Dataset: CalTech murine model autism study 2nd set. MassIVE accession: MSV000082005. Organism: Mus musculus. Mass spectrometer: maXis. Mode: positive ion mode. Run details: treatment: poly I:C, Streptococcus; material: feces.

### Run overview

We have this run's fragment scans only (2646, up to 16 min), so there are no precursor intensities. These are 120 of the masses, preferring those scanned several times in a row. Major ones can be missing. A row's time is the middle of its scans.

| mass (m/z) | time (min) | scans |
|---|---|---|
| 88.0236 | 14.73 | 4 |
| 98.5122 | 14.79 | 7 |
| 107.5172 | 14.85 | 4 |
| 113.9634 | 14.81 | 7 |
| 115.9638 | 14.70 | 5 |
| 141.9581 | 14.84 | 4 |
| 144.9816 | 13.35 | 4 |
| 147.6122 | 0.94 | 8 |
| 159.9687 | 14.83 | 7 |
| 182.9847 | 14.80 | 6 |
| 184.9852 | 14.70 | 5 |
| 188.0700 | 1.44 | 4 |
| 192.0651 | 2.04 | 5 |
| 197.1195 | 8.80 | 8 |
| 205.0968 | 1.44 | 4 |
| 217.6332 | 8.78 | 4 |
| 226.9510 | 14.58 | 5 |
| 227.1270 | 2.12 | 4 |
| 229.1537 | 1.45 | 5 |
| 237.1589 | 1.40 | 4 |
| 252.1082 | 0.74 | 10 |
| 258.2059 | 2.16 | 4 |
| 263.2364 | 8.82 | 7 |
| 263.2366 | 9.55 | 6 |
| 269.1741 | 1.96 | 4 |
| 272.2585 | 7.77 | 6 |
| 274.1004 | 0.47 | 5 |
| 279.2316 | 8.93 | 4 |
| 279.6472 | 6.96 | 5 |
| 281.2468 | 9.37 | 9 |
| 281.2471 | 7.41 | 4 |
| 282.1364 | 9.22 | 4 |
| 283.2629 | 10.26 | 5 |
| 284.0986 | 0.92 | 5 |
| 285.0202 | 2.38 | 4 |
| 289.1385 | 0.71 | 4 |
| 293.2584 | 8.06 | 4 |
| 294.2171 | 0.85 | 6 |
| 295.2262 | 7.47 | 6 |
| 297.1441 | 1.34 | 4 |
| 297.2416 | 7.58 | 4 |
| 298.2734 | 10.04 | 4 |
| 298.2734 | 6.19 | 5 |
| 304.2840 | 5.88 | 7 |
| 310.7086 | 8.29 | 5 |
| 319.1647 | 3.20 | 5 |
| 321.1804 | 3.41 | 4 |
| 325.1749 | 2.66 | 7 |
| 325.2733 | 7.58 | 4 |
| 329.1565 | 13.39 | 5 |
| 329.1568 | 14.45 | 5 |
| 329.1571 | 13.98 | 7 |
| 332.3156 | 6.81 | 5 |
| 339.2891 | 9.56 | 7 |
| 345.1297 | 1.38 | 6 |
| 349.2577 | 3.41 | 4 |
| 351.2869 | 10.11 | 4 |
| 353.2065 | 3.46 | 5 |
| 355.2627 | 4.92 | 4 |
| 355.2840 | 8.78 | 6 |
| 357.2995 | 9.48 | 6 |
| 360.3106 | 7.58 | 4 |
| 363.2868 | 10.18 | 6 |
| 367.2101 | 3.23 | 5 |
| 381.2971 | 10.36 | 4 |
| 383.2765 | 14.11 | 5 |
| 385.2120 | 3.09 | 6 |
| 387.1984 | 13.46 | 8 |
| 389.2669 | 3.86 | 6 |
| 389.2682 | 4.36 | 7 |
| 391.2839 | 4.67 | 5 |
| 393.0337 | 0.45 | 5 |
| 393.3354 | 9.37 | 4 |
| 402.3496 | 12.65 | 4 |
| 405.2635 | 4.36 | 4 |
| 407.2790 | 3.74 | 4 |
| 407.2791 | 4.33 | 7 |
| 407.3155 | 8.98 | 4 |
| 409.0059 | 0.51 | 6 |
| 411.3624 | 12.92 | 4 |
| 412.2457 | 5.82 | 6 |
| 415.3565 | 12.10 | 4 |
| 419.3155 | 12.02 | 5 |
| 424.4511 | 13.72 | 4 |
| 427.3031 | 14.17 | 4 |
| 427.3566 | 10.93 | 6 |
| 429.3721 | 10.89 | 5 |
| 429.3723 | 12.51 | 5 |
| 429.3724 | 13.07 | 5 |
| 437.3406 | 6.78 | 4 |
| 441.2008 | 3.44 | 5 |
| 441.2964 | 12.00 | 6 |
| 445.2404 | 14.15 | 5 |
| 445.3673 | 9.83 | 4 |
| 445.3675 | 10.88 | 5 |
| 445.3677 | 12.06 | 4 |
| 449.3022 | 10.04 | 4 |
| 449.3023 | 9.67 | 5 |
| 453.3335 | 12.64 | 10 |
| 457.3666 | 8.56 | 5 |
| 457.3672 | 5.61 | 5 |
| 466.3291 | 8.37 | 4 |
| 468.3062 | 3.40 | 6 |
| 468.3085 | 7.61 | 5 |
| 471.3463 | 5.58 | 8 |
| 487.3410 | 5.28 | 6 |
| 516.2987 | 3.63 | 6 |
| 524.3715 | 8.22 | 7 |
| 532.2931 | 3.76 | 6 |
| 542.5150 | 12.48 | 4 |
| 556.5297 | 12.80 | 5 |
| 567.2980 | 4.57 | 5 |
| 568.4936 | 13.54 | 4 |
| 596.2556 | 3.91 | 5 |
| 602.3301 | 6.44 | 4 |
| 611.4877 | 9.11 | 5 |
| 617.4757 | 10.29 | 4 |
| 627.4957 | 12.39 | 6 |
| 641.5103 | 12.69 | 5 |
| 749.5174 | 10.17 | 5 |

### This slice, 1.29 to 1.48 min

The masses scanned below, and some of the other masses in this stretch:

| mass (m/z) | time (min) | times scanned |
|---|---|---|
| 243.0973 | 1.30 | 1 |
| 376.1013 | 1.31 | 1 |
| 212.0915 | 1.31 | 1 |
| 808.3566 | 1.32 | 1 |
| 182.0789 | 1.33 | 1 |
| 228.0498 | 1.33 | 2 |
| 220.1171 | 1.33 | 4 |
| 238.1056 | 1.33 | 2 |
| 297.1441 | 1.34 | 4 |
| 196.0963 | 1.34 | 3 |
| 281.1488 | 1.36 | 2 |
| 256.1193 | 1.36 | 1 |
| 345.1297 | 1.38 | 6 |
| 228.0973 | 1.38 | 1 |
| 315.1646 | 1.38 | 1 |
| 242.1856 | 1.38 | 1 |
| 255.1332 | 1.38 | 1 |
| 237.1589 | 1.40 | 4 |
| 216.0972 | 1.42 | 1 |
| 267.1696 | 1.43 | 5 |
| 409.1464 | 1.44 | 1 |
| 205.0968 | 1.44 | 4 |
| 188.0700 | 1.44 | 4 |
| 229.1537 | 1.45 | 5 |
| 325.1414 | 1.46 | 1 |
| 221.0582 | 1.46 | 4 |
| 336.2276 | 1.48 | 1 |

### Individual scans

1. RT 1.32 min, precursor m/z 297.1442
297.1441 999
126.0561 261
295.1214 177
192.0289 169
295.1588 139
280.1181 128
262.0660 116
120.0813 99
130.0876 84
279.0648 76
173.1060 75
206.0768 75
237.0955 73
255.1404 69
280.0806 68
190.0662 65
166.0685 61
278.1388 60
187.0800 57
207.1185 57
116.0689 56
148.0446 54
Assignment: Tentative composition C14H21N2O5+. The call may need more than this one scan.

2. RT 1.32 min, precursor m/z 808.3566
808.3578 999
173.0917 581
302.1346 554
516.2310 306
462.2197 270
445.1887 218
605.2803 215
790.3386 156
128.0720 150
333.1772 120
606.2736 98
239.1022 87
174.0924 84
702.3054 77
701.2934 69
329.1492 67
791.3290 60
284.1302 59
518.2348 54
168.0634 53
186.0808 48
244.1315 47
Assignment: Tentatively CC(=O)NC1C(O)OC(CO)C(O)C1OC(C)C(=O)NC(C)C(=O)NC(CCC(=O)NC(CCCC(N)C(=O)O)C(=O)NC(C)C(=O)NC(C)C(=O)O)C(=O)O or a related isomer (C32H53N7O17, [M+H]+).
Peak assignments: 808.3578 C32H54N7O17+ (precursor) | 791.3290 C32H51N6O17+ loss of NH3 | 701.2934 C26H47N5O17+• | 462.2197 C18H32N5O9+ | 445.1887 C13H29N6O11+ | 333.1772 C13H25N4O6+ | 239.1022 C11H15N2O4+ | 173.0917 C7H13N2O3+

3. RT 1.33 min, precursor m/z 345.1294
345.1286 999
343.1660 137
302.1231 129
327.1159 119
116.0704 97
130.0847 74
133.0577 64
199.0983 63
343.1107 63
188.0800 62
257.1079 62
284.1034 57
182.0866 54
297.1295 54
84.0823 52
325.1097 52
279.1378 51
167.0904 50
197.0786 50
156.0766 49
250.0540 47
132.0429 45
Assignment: Precursor loses HNCO to 302.1231. Fragments with one fitting formula: 156.0766 C6H10N3O2+, 116.0704 C5H10NO2+. No confident formula. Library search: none.

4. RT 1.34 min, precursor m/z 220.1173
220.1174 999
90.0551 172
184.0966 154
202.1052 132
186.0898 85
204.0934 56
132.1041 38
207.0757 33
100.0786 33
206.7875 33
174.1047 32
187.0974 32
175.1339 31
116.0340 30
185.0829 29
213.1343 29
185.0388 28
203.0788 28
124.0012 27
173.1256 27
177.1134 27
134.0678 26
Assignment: [M+H]+ of C9H17NO5; best candidate, uncertain: pantothenic acid, CC(C)(CO)C(O)C(=O)NCCC(=O)O.

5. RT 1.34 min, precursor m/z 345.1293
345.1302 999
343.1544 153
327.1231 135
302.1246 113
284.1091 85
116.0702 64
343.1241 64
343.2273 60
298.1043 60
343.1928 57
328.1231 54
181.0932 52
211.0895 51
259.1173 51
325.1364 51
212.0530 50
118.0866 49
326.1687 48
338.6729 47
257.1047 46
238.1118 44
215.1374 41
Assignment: Precursor loses HNCO to 302.1246. Fragments with one fitting formula: 118.0866 C5H12NO2+, 116.0702 C5H10NO2+. No confident formula. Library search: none.

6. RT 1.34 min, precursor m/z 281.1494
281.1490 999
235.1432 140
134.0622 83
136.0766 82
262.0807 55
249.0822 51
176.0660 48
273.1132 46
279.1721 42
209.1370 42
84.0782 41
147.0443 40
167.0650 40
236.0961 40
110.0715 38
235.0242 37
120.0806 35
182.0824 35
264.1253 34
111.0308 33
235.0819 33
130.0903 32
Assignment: Tentative composition C14H21N2O4+.

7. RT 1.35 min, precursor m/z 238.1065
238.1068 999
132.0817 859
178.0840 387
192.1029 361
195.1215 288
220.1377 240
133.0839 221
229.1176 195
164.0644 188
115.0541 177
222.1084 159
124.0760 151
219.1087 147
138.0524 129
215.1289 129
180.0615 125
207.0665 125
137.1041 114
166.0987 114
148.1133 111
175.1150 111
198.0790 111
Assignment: Tentative composition C12H16NO4+. A better scan would help confirm this.

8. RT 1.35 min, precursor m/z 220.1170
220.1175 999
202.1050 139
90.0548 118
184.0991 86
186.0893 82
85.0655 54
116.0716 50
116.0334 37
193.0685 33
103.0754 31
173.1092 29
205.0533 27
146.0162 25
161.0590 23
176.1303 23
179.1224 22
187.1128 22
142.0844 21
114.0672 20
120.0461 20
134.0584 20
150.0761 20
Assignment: Tentative composition C9H18NO5+.

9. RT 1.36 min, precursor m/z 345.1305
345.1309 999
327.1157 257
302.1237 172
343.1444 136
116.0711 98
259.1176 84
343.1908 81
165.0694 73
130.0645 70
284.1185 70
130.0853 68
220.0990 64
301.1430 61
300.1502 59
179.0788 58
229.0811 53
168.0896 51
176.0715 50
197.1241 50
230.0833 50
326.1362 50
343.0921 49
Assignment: Precursor loses HNCO to 302.1237. Fragments with one fitting formula: 130.0645 C9H8N+, 116.0711 C5H10NO2+. No confident formula. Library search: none.

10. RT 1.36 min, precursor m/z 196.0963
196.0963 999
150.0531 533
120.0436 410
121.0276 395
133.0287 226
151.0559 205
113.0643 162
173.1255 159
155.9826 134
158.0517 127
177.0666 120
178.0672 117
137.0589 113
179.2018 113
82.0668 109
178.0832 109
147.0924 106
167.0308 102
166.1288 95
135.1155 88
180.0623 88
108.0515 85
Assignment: Ion C10H14NO3+, likely [M+H]+ of C10H13NO3; structure open.

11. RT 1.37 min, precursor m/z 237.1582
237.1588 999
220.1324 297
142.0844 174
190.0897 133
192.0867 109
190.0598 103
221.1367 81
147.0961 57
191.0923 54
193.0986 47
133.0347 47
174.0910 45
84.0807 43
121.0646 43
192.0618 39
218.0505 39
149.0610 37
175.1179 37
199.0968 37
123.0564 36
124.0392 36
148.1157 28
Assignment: Composition C13H21N2O2+; not identified further. A better scan would help confirm this.

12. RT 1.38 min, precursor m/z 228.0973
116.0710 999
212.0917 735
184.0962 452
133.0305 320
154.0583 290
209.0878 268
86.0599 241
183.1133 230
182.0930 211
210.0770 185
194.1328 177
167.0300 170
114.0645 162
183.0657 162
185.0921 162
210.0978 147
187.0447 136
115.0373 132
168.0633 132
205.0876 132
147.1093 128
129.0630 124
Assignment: Precursor loses HNCO to 185.0921, CH2O2 to 182.0930. Fragments with one fitting formula: 116.0710 C5H10NO2+, 86.0599 C4H8NO+. No confident formula. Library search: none.

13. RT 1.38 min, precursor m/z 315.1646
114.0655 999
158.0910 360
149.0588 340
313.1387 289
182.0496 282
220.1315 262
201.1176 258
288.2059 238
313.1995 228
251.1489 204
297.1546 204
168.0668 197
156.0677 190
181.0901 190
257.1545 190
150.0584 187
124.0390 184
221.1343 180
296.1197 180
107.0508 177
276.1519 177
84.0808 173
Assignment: Precursor loses H2O to 297.1546, CH2O2 + H2O to 251.1489. Fragments with one fitting formula: 124.0390 C6H6NO2+, 114.0655 C4H8N3O+, 84.0808 C5H10N+. No confident formula. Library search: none.

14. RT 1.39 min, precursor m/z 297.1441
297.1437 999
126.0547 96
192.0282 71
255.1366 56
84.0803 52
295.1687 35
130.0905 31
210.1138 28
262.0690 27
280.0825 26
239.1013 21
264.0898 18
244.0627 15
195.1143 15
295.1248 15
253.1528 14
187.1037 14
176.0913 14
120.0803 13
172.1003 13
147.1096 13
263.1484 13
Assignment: Tentative composition C14H21N2O5+.

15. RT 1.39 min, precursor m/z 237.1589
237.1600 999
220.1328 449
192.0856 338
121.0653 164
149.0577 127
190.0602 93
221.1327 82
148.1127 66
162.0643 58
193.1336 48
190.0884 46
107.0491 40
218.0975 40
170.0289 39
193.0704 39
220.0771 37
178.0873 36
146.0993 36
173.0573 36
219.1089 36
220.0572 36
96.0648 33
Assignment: Tentative composition C13H21N2O2+.

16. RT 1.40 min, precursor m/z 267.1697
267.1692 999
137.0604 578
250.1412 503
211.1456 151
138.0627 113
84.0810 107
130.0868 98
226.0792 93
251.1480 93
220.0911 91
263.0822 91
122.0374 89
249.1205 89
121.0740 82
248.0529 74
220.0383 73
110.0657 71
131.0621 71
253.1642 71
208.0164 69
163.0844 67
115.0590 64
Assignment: Ion C14H23N2O3+, likely [M+H]+ of C14H22N2O3; structure open.

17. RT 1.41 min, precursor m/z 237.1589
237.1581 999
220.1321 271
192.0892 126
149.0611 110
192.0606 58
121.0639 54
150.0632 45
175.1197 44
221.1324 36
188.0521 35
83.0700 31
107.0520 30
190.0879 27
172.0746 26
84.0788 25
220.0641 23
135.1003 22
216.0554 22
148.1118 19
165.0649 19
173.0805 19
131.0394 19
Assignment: Tentative composition C13H21N2O2+.

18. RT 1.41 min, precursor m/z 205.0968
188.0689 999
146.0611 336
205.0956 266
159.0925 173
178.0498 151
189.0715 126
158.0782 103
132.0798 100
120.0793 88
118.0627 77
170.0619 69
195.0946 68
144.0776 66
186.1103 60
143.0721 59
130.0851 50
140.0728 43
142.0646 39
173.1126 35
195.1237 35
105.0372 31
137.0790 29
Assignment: Composition C11H13N2O2+; not identified further. A better scan would help confirm this.

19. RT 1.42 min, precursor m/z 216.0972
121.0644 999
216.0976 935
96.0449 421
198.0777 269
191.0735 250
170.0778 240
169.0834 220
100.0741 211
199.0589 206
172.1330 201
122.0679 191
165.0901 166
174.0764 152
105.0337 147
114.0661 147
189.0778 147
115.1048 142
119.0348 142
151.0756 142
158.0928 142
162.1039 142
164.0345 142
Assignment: Fragments with one fitting formula: 121.0644 C8H9O+, 119.0348 C5H3N4+, 114.0661 C4H8N3O+, 96.0449 C5H6NO+. No confident formula. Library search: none.

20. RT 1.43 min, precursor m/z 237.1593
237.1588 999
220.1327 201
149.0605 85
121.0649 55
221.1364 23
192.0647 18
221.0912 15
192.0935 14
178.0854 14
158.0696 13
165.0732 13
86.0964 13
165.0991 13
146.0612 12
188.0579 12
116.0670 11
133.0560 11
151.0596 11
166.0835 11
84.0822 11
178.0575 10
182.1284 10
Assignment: Ion C13H21N2O2+, likely [M+H]+ of C13H20N2O2; structure open.
Peak assignments: 237.1588 C13H21N2O2+ (precursor) | 220.1327 C13H18NO2+ loss of NH3 | 178.0854 C10H12NO2+ loss of C3H9N | 121.0649 C8H9O+ | 86.0964 C5H12N+

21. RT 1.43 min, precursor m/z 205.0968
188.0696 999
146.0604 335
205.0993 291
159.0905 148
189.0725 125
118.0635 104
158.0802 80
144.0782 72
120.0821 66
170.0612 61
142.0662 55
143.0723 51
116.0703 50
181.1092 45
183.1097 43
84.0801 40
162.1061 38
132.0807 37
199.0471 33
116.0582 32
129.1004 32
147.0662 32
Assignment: Likely Tryptophan, NC(Cc1c[nH]c2ccccc12)C(=O)O (C11H12N2O2, [M+H]+). Class: Indoles and derivatives. A better scan would help confirm this.
Peak assignments: 205.0993 C11H13N2O2+ (precursor) | 188.0696 C11H10NO2+ loss of NH3 | 159.0905 C10H11N2+ tryptophan immonium | 146.0604 C9H8NO+ loss of C2H5NO | 116.0703 C5H10NO2+ loss of C6H3N
Structure candidates for C11H12N2O2 [M+H]+, most likely first: Tryptophan, NC(Cc1c[nH]c2ccccc12)C(=O)O: 0.79 | none of these: 0.21

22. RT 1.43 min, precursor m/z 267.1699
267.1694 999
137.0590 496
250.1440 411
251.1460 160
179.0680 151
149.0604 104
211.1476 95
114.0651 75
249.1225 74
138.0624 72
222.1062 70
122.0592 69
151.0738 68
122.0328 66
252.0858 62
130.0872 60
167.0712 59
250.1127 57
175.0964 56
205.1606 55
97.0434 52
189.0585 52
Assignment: Ion C14H23N2O3+, likely [M+H]+ of C14H22N2O3; structure open.

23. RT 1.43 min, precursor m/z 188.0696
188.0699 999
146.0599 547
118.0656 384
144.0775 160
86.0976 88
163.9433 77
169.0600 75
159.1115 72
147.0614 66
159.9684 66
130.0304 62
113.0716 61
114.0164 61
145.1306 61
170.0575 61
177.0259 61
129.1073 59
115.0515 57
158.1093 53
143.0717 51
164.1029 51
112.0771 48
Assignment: Comes out with scan 21, and together they fit one molecule, C11H12N2O2, as [M+H]+ there and [M+H-NH3]+ here. So this ion is probably C11H10NO2+.

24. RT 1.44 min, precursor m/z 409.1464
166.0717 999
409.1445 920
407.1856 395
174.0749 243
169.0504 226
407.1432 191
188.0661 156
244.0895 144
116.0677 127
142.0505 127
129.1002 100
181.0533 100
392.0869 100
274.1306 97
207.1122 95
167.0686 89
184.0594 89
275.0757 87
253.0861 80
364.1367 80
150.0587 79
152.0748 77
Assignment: Fragments with one fitting formula: 169.0504 C9H5N4+. No confident formula. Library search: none.

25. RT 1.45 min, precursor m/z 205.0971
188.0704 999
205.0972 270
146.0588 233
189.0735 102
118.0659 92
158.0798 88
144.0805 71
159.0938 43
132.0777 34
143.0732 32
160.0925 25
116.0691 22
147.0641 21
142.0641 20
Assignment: Level 2: Tryptophan | C11H12N2O2 | [M+H]+ | NC(Cc1c[nH]c2ccccc12)C(=O)O The isomer O=C(O)CNCc1c[nH]c2ccccc12 fits about as well.
Peak assignments: 205.0972 C11H13N2O2+ (precursor) | 188.0704 C11H10NO2+ loss of NH3 | 144.0805 C10H10N+ loss of CH3NO2 | 118.0659 C8H8N+ loss of C3H5NO2

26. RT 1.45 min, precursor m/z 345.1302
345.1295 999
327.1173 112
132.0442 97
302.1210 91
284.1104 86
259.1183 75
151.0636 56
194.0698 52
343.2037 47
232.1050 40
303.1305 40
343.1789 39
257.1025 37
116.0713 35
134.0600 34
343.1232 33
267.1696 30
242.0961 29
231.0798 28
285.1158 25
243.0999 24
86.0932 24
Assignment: Tentative composition C17H22NaO6+.

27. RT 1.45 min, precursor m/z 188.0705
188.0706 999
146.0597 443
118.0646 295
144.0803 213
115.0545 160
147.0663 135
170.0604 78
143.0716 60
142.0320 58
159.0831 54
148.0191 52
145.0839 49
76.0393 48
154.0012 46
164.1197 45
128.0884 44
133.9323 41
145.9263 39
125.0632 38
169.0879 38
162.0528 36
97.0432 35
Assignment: Appears at about the same time as scan 21, and together they fit one molecule, C11H12N2O2, as [M+H]+ there and [M+H-NH3]+ here. That would make the ion C11H10NO2+.
Peak assignments: 188.0706 C11H10NO2+ (precursor) | 170.0604 C11H8NO+ loss of H2O | 146.0597 C9H8NO+ loss of C2H2O | 144.0803 C10H10N+ loss of CO2 | 118.0646 C8H8N+ loss of C3H2O2 | 115.0545 C9H7+ loss of C2H3NO2

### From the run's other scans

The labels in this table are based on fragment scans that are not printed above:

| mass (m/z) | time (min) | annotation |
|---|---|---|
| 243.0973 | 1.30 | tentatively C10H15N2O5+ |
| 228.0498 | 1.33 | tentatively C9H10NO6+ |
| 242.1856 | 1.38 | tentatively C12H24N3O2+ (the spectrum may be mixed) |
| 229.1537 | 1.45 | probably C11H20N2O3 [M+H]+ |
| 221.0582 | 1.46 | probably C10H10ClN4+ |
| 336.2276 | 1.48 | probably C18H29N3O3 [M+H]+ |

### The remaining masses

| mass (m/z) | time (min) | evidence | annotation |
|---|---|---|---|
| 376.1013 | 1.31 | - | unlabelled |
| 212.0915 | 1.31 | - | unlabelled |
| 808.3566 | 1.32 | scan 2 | tentatively CC(=O)NC1C(O)OC(CO)C(O)C1OC(C)C(=O)NC(C)C(=O)NC(CCC(=O)NC(CCCC(N)C(=O)O)C(=O)NC(C)C(=O)NC(C)C(=O)O)C(=O)O or an isomer, C32H53N7O17 [M+H]+ |
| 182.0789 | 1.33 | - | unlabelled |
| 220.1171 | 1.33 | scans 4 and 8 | tentatively pantothenic acid, C9H17NO5 [M+H]+ |
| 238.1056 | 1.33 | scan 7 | tentatively C12H16NO4+ |
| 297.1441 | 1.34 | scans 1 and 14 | tentatively C14H21N2O5+ |
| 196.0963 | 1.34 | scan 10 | probably C10H13NO3 [M+H]+ |
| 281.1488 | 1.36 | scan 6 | tentatively C14H21N2O4+ |
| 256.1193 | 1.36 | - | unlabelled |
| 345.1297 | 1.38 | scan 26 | tentatively C17H22NaO6+ |
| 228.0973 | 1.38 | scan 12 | unlabelled |
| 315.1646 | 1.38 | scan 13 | unlabelled |
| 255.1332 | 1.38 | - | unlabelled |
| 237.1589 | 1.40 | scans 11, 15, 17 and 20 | probably C13H20N2O2 [M+H]+ |
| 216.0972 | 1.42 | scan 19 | unlabelled |
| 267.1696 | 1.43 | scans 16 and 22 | probably C14H22N2O3 [M+H]+ |
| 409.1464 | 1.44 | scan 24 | unlabelled |
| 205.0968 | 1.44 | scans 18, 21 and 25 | likely Tryptophan, C11H12N2O2 [M+H]+ |
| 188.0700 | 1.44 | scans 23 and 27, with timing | probably [M+H-NH3]+ of the molecule that gives 205.0968 (likely Tryptophan) |
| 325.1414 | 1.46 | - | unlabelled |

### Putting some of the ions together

- At 1.44 min, 2 masses probably come from one molecule, likely Tryptophan (C11H12N2O2): 205.0968 [M+H]+ and 188.0700 [M+H-NH3]+.